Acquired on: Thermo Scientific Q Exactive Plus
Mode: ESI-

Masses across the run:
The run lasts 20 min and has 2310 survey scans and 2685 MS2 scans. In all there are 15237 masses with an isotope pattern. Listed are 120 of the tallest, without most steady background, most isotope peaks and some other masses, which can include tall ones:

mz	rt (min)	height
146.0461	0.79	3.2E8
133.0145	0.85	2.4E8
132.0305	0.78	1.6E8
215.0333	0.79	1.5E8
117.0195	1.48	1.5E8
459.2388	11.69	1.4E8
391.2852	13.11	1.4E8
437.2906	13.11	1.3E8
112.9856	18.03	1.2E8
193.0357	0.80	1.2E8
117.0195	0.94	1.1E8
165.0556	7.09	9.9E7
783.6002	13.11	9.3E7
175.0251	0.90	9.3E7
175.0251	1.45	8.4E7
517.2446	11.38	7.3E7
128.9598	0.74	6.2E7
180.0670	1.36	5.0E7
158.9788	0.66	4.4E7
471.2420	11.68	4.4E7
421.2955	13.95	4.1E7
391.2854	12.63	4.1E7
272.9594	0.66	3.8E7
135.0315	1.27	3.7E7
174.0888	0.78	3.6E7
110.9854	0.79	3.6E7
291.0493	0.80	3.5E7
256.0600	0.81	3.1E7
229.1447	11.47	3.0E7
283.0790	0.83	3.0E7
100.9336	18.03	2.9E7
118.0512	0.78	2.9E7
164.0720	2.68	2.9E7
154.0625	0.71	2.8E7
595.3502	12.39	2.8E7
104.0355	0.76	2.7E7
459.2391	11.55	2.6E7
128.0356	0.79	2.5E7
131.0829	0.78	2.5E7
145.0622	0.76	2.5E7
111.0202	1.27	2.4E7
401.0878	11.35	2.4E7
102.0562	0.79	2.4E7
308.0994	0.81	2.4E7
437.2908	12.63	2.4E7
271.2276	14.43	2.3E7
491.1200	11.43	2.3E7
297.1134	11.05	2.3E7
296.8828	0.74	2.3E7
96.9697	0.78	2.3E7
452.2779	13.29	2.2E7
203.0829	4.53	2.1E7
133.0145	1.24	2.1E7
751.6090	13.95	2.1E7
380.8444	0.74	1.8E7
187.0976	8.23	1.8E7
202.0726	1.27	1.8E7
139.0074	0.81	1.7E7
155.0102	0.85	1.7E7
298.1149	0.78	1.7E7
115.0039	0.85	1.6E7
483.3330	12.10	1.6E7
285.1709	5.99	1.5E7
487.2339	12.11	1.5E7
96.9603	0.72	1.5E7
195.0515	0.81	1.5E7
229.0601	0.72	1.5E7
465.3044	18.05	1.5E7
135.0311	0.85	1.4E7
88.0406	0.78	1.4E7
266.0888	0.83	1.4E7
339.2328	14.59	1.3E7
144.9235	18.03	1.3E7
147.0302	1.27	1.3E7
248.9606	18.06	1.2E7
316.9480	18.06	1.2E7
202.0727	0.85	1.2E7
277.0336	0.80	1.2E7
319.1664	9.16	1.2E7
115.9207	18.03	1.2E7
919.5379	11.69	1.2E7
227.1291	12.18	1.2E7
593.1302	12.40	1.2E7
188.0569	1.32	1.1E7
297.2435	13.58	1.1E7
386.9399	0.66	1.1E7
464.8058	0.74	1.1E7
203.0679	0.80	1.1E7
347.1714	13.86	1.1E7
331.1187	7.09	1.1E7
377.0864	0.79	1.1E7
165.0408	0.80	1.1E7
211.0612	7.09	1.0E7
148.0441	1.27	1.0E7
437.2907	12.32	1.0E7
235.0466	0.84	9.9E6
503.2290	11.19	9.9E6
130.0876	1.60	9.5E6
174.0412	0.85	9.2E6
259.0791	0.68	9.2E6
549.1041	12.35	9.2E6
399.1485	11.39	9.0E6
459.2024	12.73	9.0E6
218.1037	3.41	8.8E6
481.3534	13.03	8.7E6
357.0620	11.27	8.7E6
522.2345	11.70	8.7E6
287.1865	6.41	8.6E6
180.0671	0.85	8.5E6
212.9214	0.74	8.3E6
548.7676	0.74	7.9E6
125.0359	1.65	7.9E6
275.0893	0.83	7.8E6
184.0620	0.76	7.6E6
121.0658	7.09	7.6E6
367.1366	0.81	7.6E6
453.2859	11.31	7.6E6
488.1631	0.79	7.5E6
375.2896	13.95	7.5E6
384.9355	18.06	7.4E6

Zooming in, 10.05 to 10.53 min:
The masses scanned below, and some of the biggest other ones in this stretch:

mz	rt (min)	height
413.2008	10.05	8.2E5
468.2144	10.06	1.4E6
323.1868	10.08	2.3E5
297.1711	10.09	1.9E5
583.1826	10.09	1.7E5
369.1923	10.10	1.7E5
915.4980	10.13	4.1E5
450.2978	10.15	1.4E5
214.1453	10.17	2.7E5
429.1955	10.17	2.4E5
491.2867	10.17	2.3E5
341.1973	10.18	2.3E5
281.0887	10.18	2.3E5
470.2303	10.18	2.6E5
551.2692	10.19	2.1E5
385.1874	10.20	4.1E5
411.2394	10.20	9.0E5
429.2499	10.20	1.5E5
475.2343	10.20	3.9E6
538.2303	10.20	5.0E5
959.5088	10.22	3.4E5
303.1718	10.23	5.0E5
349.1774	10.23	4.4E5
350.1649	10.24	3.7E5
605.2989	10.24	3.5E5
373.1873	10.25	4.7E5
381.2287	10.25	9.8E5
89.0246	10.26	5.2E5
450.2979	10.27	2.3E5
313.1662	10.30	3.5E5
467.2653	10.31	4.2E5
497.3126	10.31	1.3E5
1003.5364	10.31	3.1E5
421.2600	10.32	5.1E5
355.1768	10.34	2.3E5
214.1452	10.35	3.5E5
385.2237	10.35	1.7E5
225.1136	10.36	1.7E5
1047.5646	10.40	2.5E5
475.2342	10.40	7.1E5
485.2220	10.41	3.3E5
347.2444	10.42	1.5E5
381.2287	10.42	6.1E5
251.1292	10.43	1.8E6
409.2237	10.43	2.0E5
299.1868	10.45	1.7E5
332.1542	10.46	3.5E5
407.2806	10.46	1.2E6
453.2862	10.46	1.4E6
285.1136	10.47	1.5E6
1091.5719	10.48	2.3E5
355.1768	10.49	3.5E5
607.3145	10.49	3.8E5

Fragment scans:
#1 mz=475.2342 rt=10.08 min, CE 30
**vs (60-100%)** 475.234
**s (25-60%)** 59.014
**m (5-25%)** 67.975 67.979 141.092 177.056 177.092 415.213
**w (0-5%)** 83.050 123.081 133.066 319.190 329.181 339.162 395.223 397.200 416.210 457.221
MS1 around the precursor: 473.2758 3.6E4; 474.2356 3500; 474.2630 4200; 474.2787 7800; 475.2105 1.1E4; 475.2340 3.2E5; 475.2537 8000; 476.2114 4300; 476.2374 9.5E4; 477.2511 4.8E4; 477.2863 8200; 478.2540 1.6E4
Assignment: Composition C26H35O8-; not identified further. (p = 0.99).
Fragment ions: 59.014 = C2H3O2- | 83.050 = C5H7O- | 123.081 = C8H11O- | 133.066 = C9H9O- | 141.092 = C8H13O2- | 177.056 = C10H9O3- | 177.092 = C11H13O2- | 319.190 = C19H27O4- | 339.162 = C21H23O4- | 395.223 = C25H31O4- (loss of CH4O4) | 415.213 = C24H31O6- (loss of C2H4O2) | 457.221 = C26H33O7- (loss of H2O) | 475.234 = C26H35O8- (precursor)

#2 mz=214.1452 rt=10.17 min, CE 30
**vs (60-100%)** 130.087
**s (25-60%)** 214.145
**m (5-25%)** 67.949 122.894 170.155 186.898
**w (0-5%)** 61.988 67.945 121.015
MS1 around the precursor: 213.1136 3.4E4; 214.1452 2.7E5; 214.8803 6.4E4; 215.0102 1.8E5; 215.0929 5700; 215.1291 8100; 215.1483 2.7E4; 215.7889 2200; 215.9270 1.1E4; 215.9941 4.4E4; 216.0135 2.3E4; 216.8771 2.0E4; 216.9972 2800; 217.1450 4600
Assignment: C11H20NO3-; most likely C11H21NO3 as [M-H]-. No structure assigned. (p = 0.99).
Fragment ions: 130.087 = C6H12NO2- (loss of C5H8O) | 170.155 = C10H20NO- (loss of CO2) | 214.145 = C11H20NO3- (precursor)

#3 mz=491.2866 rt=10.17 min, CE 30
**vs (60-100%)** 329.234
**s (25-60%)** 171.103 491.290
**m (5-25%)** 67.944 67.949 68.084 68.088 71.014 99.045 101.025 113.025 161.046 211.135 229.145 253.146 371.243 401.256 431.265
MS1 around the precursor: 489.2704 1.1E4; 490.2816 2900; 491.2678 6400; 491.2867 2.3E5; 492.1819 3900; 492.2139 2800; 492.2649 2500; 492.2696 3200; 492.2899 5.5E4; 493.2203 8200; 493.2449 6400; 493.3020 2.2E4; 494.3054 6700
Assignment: Composition C24H43O10-; not identified further. (p = 1.00).
Fragment ions: 71.014 = C3H3O2- | 99.045 = C5H7O2- | 101.025 = C4H5O3- | 113.025 = C5H5O3- | 161.046 = C6H9O5- | 171.103 = C9H15O3- | 211.135 = C12H19O3- | 229.145 = C12H21O4- | 329.234 = C18H33O5- | 371.243 = C20H35O6- | 401.256 = C21H37O7- (loss of C3H6O3) | 431.265 = C22H39O8- (loss of C2H4O2) | 491.290 = C24H43O10- (precursor)

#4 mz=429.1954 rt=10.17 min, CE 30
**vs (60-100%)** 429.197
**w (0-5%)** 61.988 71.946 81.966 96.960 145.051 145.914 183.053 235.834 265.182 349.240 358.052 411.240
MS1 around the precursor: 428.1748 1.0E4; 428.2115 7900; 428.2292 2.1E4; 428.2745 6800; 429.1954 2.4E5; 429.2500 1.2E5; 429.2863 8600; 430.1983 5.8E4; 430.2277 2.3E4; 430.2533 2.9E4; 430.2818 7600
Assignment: Composition C21H33O7S-; not identified further. A better scan would help confirm this.

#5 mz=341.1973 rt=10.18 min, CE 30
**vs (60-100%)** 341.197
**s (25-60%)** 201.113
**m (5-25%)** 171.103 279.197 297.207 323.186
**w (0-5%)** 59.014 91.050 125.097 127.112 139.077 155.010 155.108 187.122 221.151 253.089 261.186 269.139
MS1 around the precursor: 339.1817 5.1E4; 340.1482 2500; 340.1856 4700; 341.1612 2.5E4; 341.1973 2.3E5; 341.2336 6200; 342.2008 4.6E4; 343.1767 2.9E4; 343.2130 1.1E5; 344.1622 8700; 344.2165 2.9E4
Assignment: C18H29O6-; most likely C18H30O6 as [M-H]-. No structure assigned. (p = 0.99).
Fragment ions: 59.014 = C2H3O2- | 125.097 = C8H13O- | 127.112 = C8H15O- | 139.077 = C8H11O2- | 155.108 = C9H15O2- | 171.103 = C9H15O3- | 201.113 = C10H17O4- | 261.186 = C17H25O2- (loss of CH4O4) | 269.139 = C14H21O5- (loss of C4H8O) | 279.197 = C17H27O3- (loss of CH2O3) | 297.207 = C17H29O4- (loss of CO2) | 323.186 = C18H27O5- (loss of H2O) | 341.197 = C18H29O6- (precursor)

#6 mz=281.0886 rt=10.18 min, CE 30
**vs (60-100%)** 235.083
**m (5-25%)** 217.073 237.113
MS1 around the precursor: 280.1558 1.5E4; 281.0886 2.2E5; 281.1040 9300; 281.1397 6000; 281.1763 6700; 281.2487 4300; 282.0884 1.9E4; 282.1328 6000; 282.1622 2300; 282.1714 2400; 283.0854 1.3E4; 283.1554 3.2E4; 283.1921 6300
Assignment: Best ion formula, uncertain: C10H17O9-. A better scan would help confirm this. (p = 0.73).
Fragment ions: 235.083 = C9H15O7- (loss of CH2O2)

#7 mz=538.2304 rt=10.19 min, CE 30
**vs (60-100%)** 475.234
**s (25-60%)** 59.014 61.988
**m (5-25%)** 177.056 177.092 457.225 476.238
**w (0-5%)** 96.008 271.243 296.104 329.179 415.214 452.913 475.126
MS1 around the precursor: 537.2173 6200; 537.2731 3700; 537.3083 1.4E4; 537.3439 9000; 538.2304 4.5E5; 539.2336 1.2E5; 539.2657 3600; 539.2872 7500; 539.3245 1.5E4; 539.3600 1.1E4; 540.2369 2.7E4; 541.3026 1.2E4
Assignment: The ion is best explained as C26H36NO11-.
Fragment ions: 59.014 = C2H3O2- | 177.056 = C10H9O3- | 177.092 = C11H13O2-

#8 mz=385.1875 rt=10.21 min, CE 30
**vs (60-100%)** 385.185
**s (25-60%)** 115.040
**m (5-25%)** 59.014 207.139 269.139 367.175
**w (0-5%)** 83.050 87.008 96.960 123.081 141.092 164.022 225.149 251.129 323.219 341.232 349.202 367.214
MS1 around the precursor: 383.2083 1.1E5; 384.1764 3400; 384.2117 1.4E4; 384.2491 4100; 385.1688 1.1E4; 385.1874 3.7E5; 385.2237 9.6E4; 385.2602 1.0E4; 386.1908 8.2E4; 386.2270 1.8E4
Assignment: Composition C19H29O8-; not identified further. (p = 0.98).
Fragment ions: 59.014 = C2H3O2- | 83.050 = C5H7O- | 87.008 = C3H3O3- | 115.040 = C5H7O3- | 123.081 = C8H11O- | 141.092 = C8H13O2- | 207.139 = C13H19O2- | 225.149 = C13H21O3- | 251.129 = C14H19O4- | 269.139 = C14H21O5- | 367.175 = C19H27O7- (loss of H2O) | 385.185 = C19H29O8- (precursor)

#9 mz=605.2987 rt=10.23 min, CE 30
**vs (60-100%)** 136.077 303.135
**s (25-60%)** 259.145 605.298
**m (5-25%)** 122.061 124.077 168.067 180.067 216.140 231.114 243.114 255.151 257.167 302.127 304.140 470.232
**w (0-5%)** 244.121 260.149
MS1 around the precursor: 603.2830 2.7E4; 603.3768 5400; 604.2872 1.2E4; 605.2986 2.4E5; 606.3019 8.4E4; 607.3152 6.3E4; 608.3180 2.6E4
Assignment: Ranked ion formulas (unconfirmed): C33H41N4O7-, score 0.09. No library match.

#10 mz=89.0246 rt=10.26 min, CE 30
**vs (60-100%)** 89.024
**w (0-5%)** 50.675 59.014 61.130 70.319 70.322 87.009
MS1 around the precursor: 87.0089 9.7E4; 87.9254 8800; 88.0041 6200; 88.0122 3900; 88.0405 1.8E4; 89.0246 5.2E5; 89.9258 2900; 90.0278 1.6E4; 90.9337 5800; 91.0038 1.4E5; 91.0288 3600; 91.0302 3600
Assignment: C3H5O3-; most likely C3H6O3 as [M-H]-. No structure assigned.

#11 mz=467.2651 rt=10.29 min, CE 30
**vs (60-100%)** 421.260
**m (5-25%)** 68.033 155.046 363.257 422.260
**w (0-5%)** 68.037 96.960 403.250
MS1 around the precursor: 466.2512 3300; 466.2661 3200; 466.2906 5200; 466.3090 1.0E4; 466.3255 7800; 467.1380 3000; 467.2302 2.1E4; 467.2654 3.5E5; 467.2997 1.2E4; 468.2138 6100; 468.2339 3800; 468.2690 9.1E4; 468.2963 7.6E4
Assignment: Best ion formula, uncertain: C25H39O8-. (p = 0.88).
Fragment ions: 421.260 = C24H37O6- (loss of CH2O2)

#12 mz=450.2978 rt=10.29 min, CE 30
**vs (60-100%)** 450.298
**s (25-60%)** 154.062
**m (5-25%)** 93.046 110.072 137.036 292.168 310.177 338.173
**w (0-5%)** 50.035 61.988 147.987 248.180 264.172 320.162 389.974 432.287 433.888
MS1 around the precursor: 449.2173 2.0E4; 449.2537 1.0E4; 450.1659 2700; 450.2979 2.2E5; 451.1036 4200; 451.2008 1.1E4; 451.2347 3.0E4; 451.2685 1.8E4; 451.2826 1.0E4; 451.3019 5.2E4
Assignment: C24H40N3O5-; most likely C24H41N3O5 as [M-H]-. No structure assigned. (p = 0.96).
Fragment ions: 93.046 = C5H5N2- | 110.072 = C5H8N3- | 137.036 = C6H5N2O2- | 154.062 = C6H8N3O2- | 264.172 = C14H22N3O2- | 292.168 = C15H22N3O3- | 310.177 = C15H24N3O4- | 320.162 = C16H22N3O4- | 338.173 = C16H24N3O5- | 432.287 = C24H38N3O4- (loss of H2O) | 450.298 = C24H40N3O5- (precursor)

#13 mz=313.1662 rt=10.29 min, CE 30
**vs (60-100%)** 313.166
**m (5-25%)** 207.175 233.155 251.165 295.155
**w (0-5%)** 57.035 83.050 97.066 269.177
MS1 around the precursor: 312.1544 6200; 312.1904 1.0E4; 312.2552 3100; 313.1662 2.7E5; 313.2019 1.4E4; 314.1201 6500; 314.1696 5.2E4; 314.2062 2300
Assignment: C16H25O6-; most likely C16H26O6 as [M-H]-. No structure assigned. (p = 0.99).
Fragment ions: 57.035 = C3H5O- | 83.050 = C5H7O- | 97.066 = C6H9O- | 207.175 = C14H23O- | 233.155 = C15H21O2- (loss of CH4O4) | 251.165 = C15H23O3- (loss of CH2O3) | 269.177 = C15H25O4- (loss of CO2) | 295.155 = C16H23O5- (loss of H2O) | 313.166 = C16H25O6- (precursor)
Chance of each structure for C16H26O6 [M-H]-: 0.05 O=C(O)CCCCC1OC1CCC1OC1CCCCC(=O)O | 0.04 6,11-dioxohexadecanedioic acid, O=C(O)CCCCC(=O)CCCCC(=O)CCCCC(=O)O | 0.91 something else

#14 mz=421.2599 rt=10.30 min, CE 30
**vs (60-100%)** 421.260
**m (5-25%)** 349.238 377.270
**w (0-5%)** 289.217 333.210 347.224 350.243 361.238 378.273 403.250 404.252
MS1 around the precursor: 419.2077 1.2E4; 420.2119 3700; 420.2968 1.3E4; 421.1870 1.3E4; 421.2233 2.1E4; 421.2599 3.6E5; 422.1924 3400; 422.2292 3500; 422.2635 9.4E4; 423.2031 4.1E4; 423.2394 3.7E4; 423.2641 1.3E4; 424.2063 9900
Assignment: Elutes with scan 11, whose fragments include this mass, so it may be a piece formed before the scan. From this scan alone: Composition C24H37O6-; not identified further. (p = 1.00).
Fragment ions: 289.217 = C19H29O2- | 347.224 = C21H31O4- (loss of C3H6O2) | 349.238 = C21H33O4- (loss of C3H4O2) | 361.238 = C22H33O4- (loss of C2H4O2) | 377.270 = C23H37O4- (loss of CO2) | 403.250 = C24H35O5- (loss of H2O) | 421.260 = C24H37O6- (precursor)

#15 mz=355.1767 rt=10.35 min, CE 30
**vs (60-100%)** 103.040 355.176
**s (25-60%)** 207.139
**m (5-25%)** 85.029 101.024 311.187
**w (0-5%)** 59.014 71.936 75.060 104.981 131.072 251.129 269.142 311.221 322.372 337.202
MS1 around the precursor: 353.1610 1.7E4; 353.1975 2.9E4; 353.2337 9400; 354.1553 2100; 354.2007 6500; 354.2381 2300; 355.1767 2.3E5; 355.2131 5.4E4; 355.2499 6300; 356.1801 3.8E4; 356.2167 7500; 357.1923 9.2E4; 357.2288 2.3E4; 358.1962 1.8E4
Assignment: Best ion formula, uncertain: C18H27O7-. (p = 0.73).
Fragment ions: 59.014 = C2H3O2- | 85.029 = C4H5O2- | 101.024 = C4H5O3- | 103.040 = C4H7O3- | 131.072 = C6H11O3- | 207.139 = C13H19O2- | 251.129 = C14H19O4- | 311.187 = C17H27O5- (loss of CO2) | 355.176 = C18H27O7- (precursor)

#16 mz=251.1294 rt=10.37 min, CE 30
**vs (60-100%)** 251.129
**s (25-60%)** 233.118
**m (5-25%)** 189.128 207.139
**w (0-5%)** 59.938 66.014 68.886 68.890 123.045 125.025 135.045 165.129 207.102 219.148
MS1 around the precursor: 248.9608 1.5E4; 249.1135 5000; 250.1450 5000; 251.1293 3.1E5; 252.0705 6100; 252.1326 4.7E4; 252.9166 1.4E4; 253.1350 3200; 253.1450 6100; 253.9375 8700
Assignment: C14H19O4-; most likely C14H20O4 as [M-H]-. No structure assigned. (p = 0.98).
Fragment ions: 123.045 = C7H7O2- | 125.025 = C6H5O3- | 135.045 = C8H7O2- | 165.129 = C11H17O- (loss of C3H2O3) | 189.128 = C13H17O- (loss of CH2O3) | 207.102 = C12H15O3- (loss of C2H4O) | 207.139 = C13H19O2- (loss of CO2) | 233.118 = C14H17O3- (loss of H2O) | 251.129 = C14H19O4- (precursor)
Chance of each structure for C14H20O4 [M-H]-: 0.13 O=C(O)CCCCCCCc1cc(O)cc(O)c1 (in silico) | 0.87 something else

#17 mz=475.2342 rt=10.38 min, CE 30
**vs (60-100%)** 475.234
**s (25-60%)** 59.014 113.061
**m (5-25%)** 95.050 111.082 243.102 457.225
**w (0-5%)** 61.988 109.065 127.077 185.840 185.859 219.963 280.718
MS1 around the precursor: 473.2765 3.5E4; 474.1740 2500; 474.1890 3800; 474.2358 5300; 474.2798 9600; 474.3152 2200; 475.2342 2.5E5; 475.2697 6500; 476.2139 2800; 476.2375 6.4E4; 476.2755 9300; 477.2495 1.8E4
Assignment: C26H35O8-; most likely C26H36O8 as [M-H]-. No structure assigned. (p = 0.88).
Fragment ions: 59.014 = C2H3O2- | 95.050 = C6H7O- | 109.065 = C7H9O- | 111.082 = C7H11O- | 113.061 = C6H9O2- | 127.077 = C7H11O2- | 243.102 = C15H15O3- | 457.225 = C26H33O7- (loss of H2O) | 475.234 = C26H35O8- (precursor)

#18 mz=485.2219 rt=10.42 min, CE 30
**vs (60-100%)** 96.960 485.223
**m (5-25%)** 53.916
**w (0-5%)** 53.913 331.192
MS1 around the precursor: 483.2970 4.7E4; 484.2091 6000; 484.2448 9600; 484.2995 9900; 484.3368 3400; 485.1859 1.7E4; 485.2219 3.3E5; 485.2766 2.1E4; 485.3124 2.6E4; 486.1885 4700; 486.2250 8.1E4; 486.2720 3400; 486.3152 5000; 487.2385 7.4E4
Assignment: C24H37O8S-; most likely C24H38O8S as [M-H]-. No structure assigned. (p = 0.81).
Fragment ions: 96.960 = HO4S- | 331.192 = C20H27O4- | 485.223 = C24H37O8S- (precursor)
Chance of each structure for C24H38O8S [M-H]-: 0.23 CC(CCC(=O)O)C1CCC2C3C(OS(=O)(=O)O)CC4CC(=O)CCC4(C)C3CC(O)C12C | 0.05 CC(CCC(=O)O)C1CCC2C3C(O)CC4CC(OS(=O)(=O)O)CCC4(C)C3CC(=O)C12C (in silico) | 0.72 something else

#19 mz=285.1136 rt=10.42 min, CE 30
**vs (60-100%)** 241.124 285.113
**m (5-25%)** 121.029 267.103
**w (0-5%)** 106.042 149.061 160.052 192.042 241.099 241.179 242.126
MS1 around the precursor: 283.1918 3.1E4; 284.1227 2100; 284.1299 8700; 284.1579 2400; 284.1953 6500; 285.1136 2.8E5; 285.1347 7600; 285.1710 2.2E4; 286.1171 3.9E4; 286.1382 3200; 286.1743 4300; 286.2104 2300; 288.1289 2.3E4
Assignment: C17H17O4-; most likely C17H18O4 as [M-H]-. No structure assigned. (p = 0.98).
Fragment ions: 121.029 = C7H5O2- | 149.061 = C9H9O2- | 241.124 = C16H17O2- (loss of CO2) | 267.103 = C17H15O3- (loss of H2O) | 285.113 = C17H17O4- (precursor)
Chance of each structure for C17H18O4 [M-H]-: 0.10 O=C(O)CCc1cc(O)cc(CCc2cccc(O)c2)c1 | 0.04 2-hydroxy-6-[4-(4-hydroxyphenyl)butyl]benzoic acid, O=C(O)c1c(O)cccc1CCCCc1ccc(O)cc1 | 0.86 something else

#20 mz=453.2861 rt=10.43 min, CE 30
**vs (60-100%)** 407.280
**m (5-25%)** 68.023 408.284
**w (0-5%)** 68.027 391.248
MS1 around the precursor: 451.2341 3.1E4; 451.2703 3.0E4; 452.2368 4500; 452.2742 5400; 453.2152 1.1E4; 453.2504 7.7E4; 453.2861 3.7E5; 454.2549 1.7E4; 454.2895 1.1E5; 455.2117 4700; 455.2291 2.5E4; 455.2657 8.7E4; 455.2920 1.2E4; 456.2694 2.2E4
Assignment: Composition C25H41O7-; not identified further. (p = 0.99).
Fragment ions: 407.280 = C24H39O5- (loss of CH2O2)

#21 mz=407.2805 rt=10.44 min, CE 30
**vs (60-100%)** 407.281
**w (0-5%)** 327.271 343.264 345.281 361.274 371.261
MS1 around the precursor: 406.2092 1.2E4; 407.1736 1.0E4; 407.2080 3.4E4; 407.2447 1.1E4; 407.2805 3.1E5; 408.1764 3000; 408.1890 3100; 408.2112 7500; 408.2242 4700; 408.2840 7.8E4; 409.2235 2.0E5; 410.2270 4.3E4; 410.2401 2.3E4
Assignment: Composition C24H39O5-; not identified further. (p = 1.00).
Fragment ions: 327.271 = C23H35O- (loss of CH4O4) | 343.264 = C23H35O2- (loss of CH2O2 + H2O) | 345.281 = C23H37O2- (loss of CH2O3) | 361.274 = C23H37O3- (loss of CH2O2) | 407.281 = C24H39O5- (precursor)

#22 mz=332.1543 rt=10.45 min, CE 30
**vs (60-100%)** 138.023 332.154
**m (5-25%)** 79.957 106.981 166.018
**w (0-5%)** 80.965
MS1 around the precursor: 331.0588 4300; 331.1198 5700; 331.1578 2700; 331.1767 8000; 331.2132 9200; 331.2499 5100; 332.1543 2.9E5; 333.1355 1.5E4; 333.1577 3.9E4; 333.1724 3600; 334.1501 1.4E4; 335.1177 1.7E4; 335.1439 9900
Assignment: Ranked ion formulas (unconfirmed): C15H26NO5S-, score 0.90. If right, neutral C15H27NO5S, [M-H]-. Assuming C15H26NO5S-: fragments: 166.018 C4H8NO4S-, 138.023 C3H8NO3S-, 106.981 C2H3O3S-. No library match.

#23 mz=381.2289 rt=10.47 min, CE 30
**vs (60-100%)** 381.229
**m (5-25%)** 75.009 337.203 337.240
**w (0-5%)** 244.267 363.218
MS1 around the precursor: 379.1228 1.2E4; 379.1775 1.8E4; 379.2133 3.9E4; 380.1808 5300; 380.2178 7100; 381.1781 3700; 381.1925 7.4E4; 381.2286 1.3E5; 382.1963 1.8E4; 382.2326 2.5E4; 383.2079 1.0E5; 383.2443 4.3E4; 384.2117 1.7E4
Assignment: Composition C21H33O6-; not identified further. (p = 0.99).
Fragment ions: 75.009 = C2H3O3- | 337.203 = C19H29O5- (loss of C2H4O) | 337.240 = C20H33O4- (loss of CO2) | 363.218 = C21H31O5- (loss of H2O) | 381.229 = C21H33O6- (precursor)

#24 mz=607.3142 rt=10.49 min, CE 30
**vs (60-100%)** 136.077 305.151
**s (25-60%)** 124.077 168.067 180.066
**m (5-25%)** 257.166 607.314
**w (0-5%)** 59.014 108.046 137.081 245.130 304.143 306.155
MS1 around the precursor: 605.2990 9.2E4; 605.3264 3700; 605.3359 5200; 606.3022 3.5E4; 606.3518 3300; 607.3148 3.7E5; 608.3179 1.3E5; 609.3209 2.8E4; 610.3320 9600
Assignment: C33H43N4O7-; most likely C33H44N4O7 as [M-H]-. No structure assigned. (p = 0.86). Class: Tetrapyrroles and derivatives.
Fragment ions: 124.077 = C7H10NO- | 136.077 = C8H10NO- | 168.067 = C8H10NO3- | 180.066 = C9H10NO3- | 257.166 = C16H21N2O- | 305.151 = C16H21N2O4- | 607.314 = C33H43N4O7- (precursor)

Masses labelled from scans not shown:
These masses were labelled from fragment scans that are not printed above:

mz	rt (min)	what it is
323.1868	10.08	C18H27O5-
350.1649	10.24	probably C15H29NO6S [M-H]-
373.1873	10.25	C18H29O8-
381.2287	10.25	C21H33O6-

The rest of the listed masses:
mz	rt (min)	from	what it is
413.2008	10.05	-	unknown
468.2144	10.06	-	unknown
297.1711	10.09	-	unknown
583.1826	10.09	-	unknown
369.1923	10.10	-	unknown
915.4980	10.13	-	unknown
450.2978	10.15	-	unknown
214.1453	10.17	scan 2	probably C11H21NO3 [M-H]-
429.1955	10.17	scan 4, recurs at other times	probably C21H33O7S- (perhaps background, or a peak's tail)
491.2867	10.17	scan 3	C24H43O10-
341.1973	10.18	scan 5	probably C18H30O6 [M-H]-
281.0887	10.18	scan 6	tentatively C10H17O9-
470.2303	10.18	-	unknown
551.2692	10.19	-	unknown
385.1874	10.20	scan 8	C19H29O8-
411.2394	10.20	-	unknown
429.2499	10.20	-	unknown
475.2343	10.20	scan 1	C26H35O8-
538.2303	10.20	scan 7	C26H36NO11-
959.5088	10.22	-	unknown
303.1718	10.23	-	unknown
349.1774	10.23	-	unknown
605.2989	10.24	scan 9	unknown
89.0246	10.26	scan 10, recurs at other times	probably C3H6O3 [M-H]- (perhaps background, or a peak's tail)
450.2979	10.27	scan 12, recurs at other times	probably C24H41N3O5 [M-H]- (perhaps background, or a peak's tail)
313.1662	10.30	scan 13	probably C16H26O6 [M-H]-
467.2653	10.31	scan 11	tentatively C25H39O8-
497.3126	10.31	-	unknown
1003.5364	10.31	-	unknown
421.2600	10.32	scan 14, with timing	C24H37O6-, probably an in-source fragment of the molecule that gives 467.2653 (tentatively C25H39O8-)
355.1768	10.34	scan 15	tentatively C18H27O7-
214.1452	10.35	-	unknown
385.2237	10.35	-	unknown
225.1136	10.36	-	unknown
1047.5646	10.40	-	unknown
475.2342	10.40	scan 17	probably C26H36O8 [M-H]-
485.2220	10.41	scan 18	probably C24H38O8S [M-H]-
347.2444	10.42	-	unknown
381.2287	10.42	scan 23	C21H33O6-
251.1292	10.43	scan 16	probably C14H20O4 [M-H]-
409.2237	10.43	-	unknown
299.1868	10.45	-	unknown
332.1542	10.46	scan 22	unknown
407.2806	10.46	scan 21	C24H39O5-
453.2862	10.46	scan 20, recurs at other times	C25H41O7- (perhaps background, or a peak's tail)
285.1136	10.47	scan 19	probably C17H18O4 [M-H]-
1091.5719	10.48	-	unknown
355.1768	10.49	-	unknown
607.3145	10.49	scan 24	probably C33H44N4O7 [M-H]-